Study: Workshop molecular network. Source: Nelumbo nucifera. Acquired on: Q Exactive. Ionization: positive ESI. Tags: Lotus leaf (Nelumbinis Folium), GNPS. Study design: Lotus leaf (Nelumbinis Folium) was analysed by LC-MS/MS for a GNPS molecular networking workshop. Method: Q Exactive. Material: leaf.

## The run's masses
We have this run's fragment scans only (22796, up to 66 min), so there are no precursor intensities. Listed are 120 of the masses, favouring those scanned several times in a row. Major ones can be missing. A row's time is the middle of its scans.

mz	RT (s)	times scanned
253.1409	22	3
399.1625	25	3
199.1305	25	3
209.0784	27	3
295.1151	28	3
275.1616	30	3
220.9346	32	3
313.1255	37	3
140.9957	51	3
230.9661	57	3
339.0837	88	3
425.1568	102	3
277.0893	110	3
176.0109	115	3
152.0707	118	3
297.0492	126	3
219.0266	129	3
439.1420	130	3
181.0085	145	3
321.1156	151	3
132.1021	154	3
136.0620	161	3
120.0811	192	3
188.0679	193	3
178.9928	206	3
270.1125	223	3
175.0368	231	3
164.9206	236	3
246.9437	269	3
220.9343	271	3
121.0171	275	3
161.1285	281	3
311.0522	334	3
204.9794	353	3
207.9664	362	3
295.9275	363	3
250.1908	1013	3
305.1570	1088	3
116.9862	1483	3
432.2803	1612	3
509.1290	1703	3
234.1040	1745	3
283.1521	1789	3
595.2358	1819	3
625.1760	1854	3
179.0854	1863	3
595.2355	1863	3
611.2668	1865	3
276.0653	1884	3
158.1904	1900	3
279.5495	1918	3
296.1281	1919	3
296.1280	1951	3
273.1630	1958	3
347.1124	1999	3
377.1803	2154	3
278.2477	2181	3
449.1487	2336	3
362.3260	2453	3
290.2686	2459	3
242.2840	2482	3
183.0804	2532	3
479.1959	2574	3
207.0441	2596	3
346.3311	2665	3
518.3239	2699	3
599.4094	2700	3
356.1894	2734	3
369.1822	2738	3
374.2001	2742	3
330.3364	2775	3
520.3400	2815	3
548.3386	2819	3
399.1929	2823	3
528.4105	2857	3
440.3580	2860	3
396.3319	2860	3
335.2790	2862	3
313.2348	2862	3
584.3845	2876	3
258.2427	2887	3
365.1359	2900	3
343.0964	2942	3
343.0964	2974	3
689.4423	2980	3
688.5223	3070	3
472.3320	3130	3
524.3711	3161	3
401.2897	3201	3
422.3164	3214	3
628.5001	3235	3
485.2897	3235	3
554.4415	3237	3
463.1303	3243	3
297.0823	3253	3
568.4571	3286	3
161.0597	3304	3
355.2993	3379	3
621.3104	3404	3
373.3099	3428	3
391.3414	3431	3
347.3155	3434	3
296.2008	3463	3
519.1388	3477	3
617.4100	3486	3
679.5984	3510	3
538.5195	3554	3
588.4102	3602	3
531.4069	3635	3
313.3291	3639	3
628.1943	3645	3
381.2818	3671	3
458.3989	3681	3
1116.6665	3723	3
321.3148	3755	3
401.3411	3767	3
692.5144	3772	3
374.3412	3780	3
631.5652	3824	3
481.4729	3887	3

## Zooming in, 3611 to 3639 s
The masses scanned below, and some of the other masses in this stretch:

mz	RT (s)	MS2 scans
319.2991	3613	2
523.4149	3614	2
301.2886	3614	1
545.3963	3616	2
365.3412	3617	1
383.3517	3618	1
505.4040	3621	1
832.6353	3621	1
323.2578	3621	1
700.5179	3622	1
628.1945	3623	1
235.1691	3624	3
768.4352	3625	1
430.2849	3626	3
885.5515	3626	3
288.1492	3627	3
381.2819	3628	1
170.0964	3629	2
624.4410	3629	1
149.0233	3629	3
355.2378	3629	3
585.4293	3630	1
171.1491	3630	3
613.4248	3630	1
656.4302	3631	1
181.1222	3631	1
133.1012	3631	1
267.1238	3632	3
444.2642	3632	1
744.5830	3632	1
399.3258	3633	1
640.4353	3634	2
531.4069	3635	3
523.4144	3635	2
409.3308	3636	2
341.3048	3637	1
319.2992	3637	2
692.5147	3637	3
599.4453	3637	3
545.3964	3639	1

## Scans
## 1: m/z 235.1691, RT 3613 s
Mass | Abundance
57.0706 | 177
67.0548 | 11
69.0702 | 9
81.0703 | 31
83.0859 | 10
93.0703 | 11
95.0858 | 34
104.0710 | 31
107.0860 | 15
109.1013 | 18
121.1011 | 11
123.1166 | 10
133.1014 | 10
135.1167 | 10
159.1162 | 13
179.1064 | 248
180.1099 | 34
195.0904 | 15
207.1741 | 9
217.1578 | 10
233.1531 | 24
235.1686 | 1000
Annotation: [M+H]+ of C15H22O2; a weak lead is 3,5-Ditert-butyl-4-hydroxybenzaldehyde, CC(C)(C)c1cc(C=O)cc(C(C)(C)C)c1O or something close to it.
Annotated peaks: 57.0706 C4H9+; 67.0548 C5H7+; 81.0703 C6H9+; 93.0703 C7H9+; 95.0858 C7H11+; 107.0860 C8H11+; 109.1013 C8H13+; 121.1011 C9H13+; 123.1166 C9H15+; 135.1167 C10H15+; 159.1162 C12H15+ loss of C3H8O2; 179.1064 C11H15O2+ loss of C4H8; 235.1686 precursor
Possible structures for C15H22O2 [M+H]+ (probability): 3,5-Ditert-butyl-4-hydroxybenzaldehyde, CC(C)(C)c1cc(C=O)cc(C(C)(C)C)c1O: 0.40; 3,5-Di-tert-butylsalicylaldehyde, CC(C)(C)c1cc(C=O)c(O)c(C(C)(C)C)c1: 0.06; none of these: 0.54

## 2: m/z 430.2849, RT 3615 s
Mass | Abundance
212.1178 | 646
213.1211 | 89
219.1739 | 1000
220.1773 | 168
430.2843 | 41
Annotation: Ion formula probably C28H36N3O+.
Annotated peaks: 212.1178 C13H14N3+; 219.1739 C15H23O+; 430.2843 precursor
Possible structures for C28H35N3O [M+H]+ (probability): CC(C)(C)c1cc(CNC(=Nc2ccccc2)Nc2ccccc2)cc(C(C)(C)C)c1O (in silico): 0.13; none of these: 0.87

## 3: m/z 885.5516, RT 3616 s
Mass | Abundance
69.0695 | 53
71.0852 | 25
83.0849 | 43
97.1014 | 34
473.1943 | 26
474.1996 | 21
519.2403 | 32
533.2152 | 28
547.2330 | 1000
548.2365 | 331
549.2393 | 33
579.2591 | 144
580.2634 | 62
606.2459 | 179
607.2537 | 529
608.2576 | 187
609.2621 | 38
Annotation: Ion formula probably C55H73N4O6+.

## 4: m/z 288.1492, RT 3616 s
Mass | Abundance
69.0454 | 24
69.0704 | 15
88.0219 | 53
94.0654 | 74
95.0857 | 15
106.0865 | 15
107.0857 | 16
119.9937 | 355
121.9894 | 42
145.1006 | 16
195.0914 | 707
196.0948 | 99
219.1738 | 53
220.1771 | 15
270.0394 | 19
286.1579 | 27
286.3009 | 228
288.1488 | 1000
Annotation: [M+H]+ of C19H17N3; a weak lead is Triphenylguanidine, c1ccc(N=C(Nc2ccccc2)Nc2ccccc2)cc1 or something close to it. Likely class: Benzene and substituted derivatives.
Annotated peaks: 94.0654 C6H8N+; 195.0914 C13H11N2+ loss of C6H7N; 288.1488 precursor
Possible structures for C19H17N3 [M+H]+ (probability): Triphenylguanidine, c1ccc(N=C(Nc2ccccc2)Nc2ccccc2)cc1: 0.47; C.I. Basic Red 9, N=C1C=CC(=C(c2ccc(N)cc2)c2ccc(N)cc2)C=C1: 0.03; none of these: 0.50

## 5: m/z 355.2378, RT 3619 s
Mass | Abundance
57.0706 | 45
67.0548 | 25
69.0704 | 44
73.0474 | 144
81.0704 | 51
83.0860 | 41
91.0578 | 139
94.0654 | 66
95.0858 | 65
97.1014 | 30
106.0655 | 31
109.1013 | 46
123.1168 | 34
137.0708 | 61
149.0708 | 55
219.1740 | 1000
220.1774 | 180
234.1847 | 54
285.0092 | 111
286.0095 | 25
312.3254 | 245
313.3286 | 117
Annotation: [M+H]+ of C22H30N2O2; a weak lead is 1-[(3,5-ditert-butyl-4-hydroxyphenyl)methyl]-3-phenylurea, CC(C)(C)c1cc(CNC(=O)Nc2ccccc2)cc(C(C)(C)C)c1O or something close to it. Likely class: Benzene and substituted derivatives.
Annotated peaks: 57.0706 C4H9+; 69.0704 C5H9+; 81.0704 C6H9+; 83.0860 C6H11+; 94.0654 C6H8N+; 95.0858 C7H11+; 109.1013 C8H13+; 137.0708 C7H9N2O+; 149.0708 C8H9N2O+; 219.1740 C15H23O+; 234.1847 C15H24NO+
Possible structures for C22H30N2O2 [M+H]+ (probability): 1-[(3,5-ditert-butyl-4-hydroxyphenyl)methyl]-3-phenylurea, CC(C)(C)c1cc(CNC(=O)Nc2ccccc2)cc(C(C)(C)C)c1O: 0.25; none of these: 0.75

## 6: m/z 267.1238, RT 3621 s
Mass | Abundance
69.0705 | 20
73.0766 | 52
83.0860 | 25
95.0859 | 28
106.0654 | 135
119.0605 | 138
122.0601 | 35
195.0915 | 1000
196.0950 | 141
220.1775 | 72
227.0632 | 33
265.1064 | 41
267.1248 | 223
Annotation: Candidate ion formulas, none certain: C15H15N4O+, score 0.76. The first would be C15H14N4O as [M+H]+. Assuming C15H15N4O+: peaks explained: 195.0915 C13H11N2+, 119.0605 C7H7N2+, 106.0654 C7H8N+, 73.0766 C3H9N2+.

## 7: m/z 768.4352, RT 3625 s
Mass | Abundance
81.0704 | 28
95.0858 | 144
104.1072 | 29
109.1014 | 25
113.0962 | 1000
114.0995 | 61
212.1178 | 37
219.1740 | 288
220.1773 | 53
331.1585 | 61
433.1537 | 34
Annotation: Small ions: 113.0962 C7H13O+, 95.0858 C7H11+.

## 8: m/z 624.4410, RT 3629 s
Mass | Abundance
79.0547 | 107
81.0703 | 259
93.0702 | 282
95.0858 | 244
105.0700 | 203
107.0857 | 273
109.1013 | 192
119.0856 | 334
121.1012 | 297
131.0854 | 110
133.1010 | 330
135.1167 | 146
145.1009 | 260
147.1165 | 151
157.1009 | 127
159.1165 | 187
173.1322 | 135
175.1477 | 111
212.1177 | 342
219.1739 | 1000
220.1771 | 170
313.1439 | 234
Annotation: Ion formula probably C42H58NO3+.
Annotated peaks: 79.0547 C6H7+; 81.0703 C6H9+; 93.0702 C7H9+; 95.0858 C7H11+; 105.0700 C8H9+; 107.0857 C8H11+; 109.1013 C8H13+; 119.0856 C9H11+; 121.1012 C9H13+; 131.0854 C10H11+; 133.1010 C10H13+; 135.1167 C10H15+; 145.1009 C11H13+; 147.1165 C11H15+; 157.1009 C12H13+; 159.1165 C12H15+; 173.1322 C13H17+; 175.1477 C13H19+; 219.1739 C15H23O+

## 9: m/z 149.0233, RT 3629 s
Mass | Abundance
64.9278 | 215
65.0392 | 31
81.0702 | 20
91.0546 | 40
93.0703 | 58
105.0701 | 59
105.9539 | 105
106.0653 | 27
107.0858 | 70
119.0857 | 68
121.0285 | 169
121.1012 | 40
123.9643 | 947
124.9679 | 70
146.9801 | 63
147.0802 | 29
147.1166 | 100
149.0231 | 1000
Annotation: Ion formula probably C8H5O3+. Much of the strong signal is not assigned to this ion.

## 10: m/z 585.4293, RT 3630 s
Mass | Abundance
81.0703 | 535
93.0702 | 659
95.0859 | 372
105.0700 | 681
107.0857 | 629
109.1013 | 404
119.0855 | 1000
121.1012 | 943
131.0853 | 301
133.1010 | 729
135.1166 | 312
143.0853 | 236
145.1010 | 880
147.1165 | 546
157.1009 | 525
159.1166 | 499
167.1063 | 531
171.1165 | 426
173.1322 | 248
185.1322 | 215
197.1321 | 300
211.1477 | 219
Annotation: Level 3: C40H56O3 | [M+H]+ | Antheraxanthin or isomer | CC(C=CC12OC1(C)CC(O)CC2(C)C)=CC=CC(C)=CC=CC=C(C)C=CC=C(C)C=CC1=C(C)CC(O)CC1(C)C. Compound class: Lipids and lipid-like molecules / Prenol lipids.
Annotated peaks: 93.0702 C7H9+; 95.0859 C7H11+; 105.0700 C8H9+; 107.0857 C8H11+; 109.1013 C8H13+; 119.0855 C9H11+; 121.1012 C9H13+; 131.0853 C10H11+; 133.1010 C10H13+; 135.1166 C10H15+; 143.0853 C11H11+; 145.1010 C11H13+; 147.1165 C11H15+; 157.1009 C12H13+; 159.1166 C12H15+; 171.1165 C13H15+; 173.1322 C13H17+; 185.1322 C14H17+; 197.1321 C15H17+; 211.1477 C16H19+

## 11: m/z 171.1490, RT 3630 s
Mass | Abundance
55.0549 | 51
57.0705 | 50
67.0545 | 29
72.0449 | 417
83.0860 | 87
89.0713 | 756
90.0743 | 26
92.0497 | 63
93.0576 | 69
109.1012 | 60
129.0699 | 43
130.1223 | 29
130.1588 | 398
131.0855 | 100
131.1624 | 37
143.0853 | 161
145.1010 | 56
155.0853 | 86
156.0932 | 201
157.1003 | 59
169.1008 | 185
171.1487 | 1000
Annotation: Ion C9H19N2O+, likely [M+H]+ of C9H18N2O; structure open.
Annotated peaks: 55.0549 C4H7+; 57.0705 C4H9+; 72.0449 C3H6NO+ loss of C6H13N; 83.0860 C6H11+ loss of C3H8N2O; 89.0713 C3H9N2O+ loss of C6H10; 92.0497 C6H6N+; 109.1012 C8H13+ loss of CH6N2O; 171.1487 precursor

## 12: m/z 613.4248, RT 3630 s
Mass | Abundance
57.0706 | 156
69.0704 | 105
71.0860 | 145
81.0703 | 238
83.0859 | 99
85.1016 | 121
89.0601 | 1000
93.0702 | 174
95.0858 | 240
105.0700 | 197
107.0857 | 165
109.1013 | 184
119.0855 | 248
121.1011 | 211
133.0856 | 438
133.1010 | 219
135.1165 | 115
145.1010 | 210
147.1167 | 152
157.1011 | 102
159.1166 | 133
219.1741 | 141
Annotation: Small ions: 159.1166 C12H15+, 157.1011 C12H13+, 147.1167 C11H15+, 145.1010 C11H13+, 135.1165 C10H15+, 133.1010 C10H13+, 133.0856 C6H13O3+, 121.1011 C9H13+, 119.0855 C9H11+, 109.1013 C8H13+, 107.0857 C8H11+, 105.0700 C8H9+, 95.0858 C7H11+, 93.0702 C7H9+, 89.0601 C4H9O2+, 85.1016 C6H13+, 83.0859 C6H11+, 81.0703 C6H9+, 71.0860 C5H11+, 69.0704 C5H9+.

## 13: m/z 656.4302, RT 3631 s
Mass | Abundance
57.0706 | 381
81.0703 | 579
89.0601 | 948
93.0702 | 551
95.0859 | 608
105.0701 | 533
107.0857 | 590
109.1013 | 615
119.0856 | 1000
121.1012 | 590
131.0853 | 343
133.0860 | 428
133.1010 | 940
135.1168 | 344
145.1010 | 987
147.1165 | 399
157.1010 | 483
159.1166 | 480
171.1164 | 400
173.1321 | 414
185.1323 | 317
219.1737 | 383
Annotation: Small ions: 159.1166 C12H15+, 157.1010 C12H13+, 147.1165 C11H15+, 145.1010 C11H13+, 135.1168 C10H15+, 133.1010 C10H13+, 133.0860 C6H13O3+, 131.0853 C10H11+, 121.1012 C9H13+, 119.0856 C9H11+, 109.1013 C8H13+, 107.0857 C8H11+, 105.0701 C8H9+, 95.0859 C7H11+, 93.0702 C7H9+, 89.0601 C4H9O2+, 81.0703 C6H9+.

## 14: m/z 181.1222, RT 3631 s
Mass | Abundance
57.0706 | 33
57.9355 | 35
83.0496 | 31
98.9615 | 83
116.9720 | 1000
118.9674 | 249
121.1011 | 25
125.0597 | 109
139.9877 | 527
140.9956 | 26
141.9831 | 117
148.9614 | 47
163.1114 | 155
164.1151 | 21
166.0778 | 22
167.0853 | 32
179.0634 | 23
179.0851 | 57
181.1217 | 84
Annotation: Ion formula probably C11H17O2+. The call may need more than this one scan. Much of the strong signal is not assigned to this ion.

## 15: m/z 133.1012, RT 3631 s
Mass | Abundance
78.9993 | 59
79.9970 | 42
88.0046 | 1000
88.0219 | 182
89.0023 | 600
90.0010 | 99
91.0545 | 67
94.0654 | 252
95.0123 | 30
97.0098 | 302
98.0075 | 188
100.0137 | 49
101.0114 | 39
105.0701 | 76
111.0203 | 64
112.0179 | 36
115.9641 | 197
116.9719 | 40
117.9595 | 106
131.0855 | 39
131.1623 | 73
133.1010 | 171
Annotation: Composition C10H13+; not identified further. May be an in-source fragment. Much of the strong signal is not assigned to this ion.

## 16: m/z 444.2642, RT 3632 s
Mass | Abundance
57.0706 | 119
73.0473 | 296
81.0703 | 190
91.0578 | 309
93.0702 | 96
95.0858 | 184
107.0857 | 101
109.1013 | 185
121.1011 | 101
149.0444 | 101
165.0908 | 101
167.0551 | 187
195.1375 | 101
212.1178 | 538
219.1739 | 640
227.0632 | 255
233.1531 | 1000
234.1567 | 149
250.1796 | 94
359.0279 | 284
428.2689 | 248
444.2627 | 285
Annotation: Small ions: 149.0444 C5H9O5+, 121.1011 C9H13+, 109.1013 C8H13+, 107.0857 C8H11+, 95.0858 C7H11+, 93.0702 C7H9+, 81.0703 C6H9+.

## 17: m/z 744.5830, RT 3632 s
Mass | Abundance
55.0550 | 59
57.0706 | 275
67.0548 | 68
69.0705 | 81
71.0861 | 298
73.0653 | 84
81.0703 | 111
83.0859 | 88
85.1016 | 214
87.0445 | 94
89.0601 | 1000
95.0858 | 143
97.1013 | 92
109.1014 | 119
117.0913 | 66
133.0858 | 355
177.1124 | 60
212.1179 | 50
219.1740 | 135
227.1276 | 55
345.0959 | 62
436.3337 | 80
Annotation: [M+NH4]+ of C38H78O12; a weak lead is CCCCCCCCCCCCCCCCOCCOCCOCCOCCOCCOCCOCCOCCOCCOCCOCCO or something close to it. Likely class: Organooxygen compounds.
Annotated peaks: 55.0550 C4H7+; 57.0706 C4H9+; 67.0548 C5H7+; 69.0705 C5H9+; 71.0861 C5H11+; 73.0653 C4H9O+; 81.0703 C6H9+; 83.0859 C6H11+; 85.1016 C6H13+; 87.0445 C4H7O2+; 89.0601 C4H9O2+; 95.0858 C7H11+; 97.1013 C7H13+; 109.1014 C8H13+; 117.0913 C6H13O2+; 133.0858 C6H13O3+; 177.1124 C8H17O4+; 219.1740 C15H23O+; 227.1276 C12H19O4+
Possible structures for C38H78O12 [M+NH4]+ (probability): CCCCCCCCCCCCCCCCOCCOCCOCCOCCOCCOCCOCCOCCOCCOCCOCCO: 0.44; none of these: 0.56

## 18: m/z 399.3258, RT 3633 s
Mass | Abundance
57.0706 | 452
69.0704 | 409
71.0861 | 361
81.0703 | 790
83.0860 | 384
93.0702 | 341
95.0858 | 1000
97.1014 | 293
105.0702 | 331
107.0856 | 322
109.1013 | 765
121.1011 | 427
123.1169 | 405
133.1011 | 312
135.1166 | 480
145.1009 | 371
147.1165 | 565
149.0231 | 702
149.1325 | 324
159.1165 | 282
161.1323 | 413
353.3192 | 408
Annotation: Ion C27H43O2+, likely [M+H]+ of C27H42O2; structure open.
Annotated peaks: 57.0706 C4H9+; 69.0704 C5H9+; 71.0861 C5H11+; 81.0703 C6H9+; 83.0860 C6H11+; 93.0702 C7H9+; 95.0858 C7H11+; 97.1014 C7H13+; 105.0702 C8H9+; 107.0856 C8H11+; 109.1013 C8H13+; 121.1011 C9H13+; 123.1169 C9H15+; 133.1011 C10H13+; 135.1166 C10H15+; 145.1009 C11H13+; 147.1165 C11H15+; 149.1325 C11H17+; 159.1165 C12H15+; 161.1323 C12H17+

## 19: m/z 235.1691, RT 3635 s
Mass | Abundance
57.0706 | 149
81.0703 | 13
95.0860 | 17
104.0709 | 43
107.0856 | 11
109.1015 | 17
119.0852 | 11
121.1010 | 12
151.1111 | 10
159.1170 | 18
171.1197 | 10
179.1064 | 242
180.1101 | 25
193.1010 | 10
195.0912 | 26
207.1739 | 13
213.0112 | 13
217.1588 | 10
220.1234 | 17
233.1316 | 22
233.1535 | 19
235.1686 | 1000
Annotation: Ion C15H23O2+, likely [M+H]+ of C15H22O2; structure open.
Annotated peaks: 57.0706 C4H9+; 81.0703 C6H9+; 95.0860 C7H11+; 107.0856 C8H11+; 109.1015 C8H13+; 119.0852 C9H11+; 121.1010 C9H13+; 159.1170 C12H15+ loss of C3H8O2; 179.1064 C11H15O2+ loss of C4H8; 207.1739 C14H23O+ loss of CO; 217.1588 C15H21O+ loss of H2O; 235.1686 precursor
Possible structures for C15H22O2 [M+H]+ (probability): Petasol, C=C(C)C1CC2(C)C(=CC1=O)CCC(O)C2C: 0.39; 3,5-Ditert-butyl-4-hydroxybenzaldehyde, CC(C)(C)c1cc(C=O)cc(C(C)(C)C)c1O: 0.06; 3,5-Di-tert-butylsalicylaldehyde, CC(C)(C)c1cc(C=O)c(O)c(C(C)(C)C)c1: 0.04; none of these: 0.51

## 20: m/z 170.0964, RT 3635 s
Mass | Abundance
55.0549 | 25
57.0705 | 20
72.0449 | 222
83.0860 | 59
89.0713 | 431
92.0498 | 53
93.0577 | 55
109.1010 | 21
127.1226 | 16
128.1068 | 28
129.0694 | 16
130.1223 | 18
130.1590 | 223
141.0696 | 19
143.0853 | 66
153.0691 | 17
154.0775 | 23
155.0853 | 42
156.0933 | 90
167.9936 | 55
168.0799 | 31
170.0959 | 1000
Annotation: Composition C12H12N+; not identified further.

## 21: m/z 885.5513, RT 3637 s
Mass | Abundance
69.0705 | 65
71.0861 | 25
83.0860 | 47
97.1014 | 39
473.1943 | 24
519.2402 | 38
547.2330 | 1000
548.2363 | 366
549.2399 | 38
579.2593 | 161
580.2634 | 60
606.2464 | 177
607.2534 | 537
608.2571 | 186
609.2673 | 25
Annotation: Ion formula probably C55H73N4O6+.
Annotated peaks: 69.0705 C5H9+; 83.0860 C6H11+; 547.2330 C33H31N4O4+; 579.2593 C34H35N4O5+; 606.2464 C35H34N4O6+•
Possible structures for C55H72N4O6 [M+H]+ (probability): Pheophytin-b, C=Cc1c(C)c2cc3nc(c4c5[nH]c(cc6nc(cc1[nH]2)C(C=O)=C6CC)c(C)c5C(=O)C4C(=O)OC)C(CCC(=O)OCC=C(C)CCCC(C)CCCC(C)CCCC(C)C)C3C: 0.34; none of these: 0.66

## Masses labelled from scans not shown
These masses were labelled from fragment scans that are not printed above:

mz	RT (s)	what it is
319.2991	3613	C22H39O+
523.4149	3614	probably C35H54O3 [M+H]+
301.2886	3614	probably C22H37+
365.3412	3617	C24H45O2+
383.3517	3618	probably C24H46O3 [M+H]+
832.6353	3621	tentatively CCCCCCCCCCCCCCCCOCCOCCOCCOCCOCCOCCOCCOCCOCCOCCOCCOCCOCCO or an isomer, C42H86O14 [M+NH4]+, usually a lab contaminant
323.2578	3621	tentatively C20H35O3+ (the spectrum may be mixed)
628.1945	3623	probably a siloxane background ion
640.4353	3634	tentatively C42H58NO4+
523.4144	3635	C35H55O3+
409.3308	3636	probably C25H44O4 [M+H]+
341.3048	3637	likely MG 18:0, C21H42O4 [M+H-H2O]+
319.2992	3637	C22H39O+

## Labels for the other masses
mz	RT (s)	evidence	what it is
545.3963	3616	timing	probably [M+Na]+ of the molecule that gives 523.4149 (C35H54O3)
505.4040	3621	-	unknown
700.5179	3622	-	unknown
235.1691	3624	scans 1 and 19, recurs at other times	tentatively 3,5-Ditert-butyl-4-hydroxybenzaldehyde or an isomer, C15H22O2 [M+H]+, usually a lab contaminant (perhaps background, or a peak's tail)
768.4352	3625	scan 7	unknown
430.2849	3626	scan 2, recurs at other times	tentatively C28H36N3O+ (perhaps background, or a peak's tail)
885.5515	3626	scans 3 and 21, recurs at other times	tentatively C55H73N4O6+ (perhaps background, or a peak's tail)
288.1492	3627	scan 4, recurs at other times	tentatively Triphenylguanidine or an isomer, C19H17N3 [M+H]+, usually a lab contaminant (perhaps background, or a peak's tail)
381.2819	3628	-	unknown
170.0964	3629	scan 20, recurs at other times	probably C12H12N+ (perhaps background, or a peak's tail)
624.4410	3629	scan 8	tentatively C42H58NO3+
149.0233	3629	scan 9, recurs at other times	tentatively C8H5O3+ (the spectrum may be mixed) (perhaps background, or a peak's tail)
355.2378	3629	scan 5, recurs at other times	tentatively 1-[(3,5-ditert-butyl-4-hydroxyphenyl)methyl]-3-phenylurea or an isomer, C22H30N2O2 [M+H]+ (perhaps background, or a peak's tail)
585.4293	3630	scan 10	tentatively Antheraxanthin or an isomer, C40H56O3 [M+H]+
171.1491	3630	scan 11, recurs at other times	probably C9H18N2O [M+H]+ (perhaps background, or a peak's tail)
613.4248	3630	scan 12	unknown
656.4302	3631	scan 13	unknown
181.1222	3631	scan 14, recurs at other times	tentatively C11H17O2+ (the spectrum may be mixed) (perhaps background, or a peak's tail)
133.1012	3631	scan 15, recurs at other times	probably C10H13+ (the spectrum may be mixed) (perhaps background, or a peak's tail)
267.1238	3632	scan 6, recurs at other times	unknown (perhaps background, or a peak's tail)
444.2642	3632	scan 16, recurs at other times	unknown (perhaps background, or a peak's tail)
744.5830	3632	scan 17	tentatively CCCCCCCCCCCCCCCCOCCOCCOCCOCCOCCOCCOCCOCCOCCOCCOCCO or an isomer, C38H78O12 [M+NH4]+, usually a lab contaminant
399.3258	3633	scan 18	probably C27H42O2 [M+H]+
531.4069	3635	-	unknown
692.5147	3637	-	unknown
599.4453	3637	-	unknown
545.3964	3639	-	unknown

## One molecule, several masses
- At 3614 s, 2 masses probably come from one molecule, C35H54O3: 523.4149 [M+H]+ and 545.3963 [M+Na]+.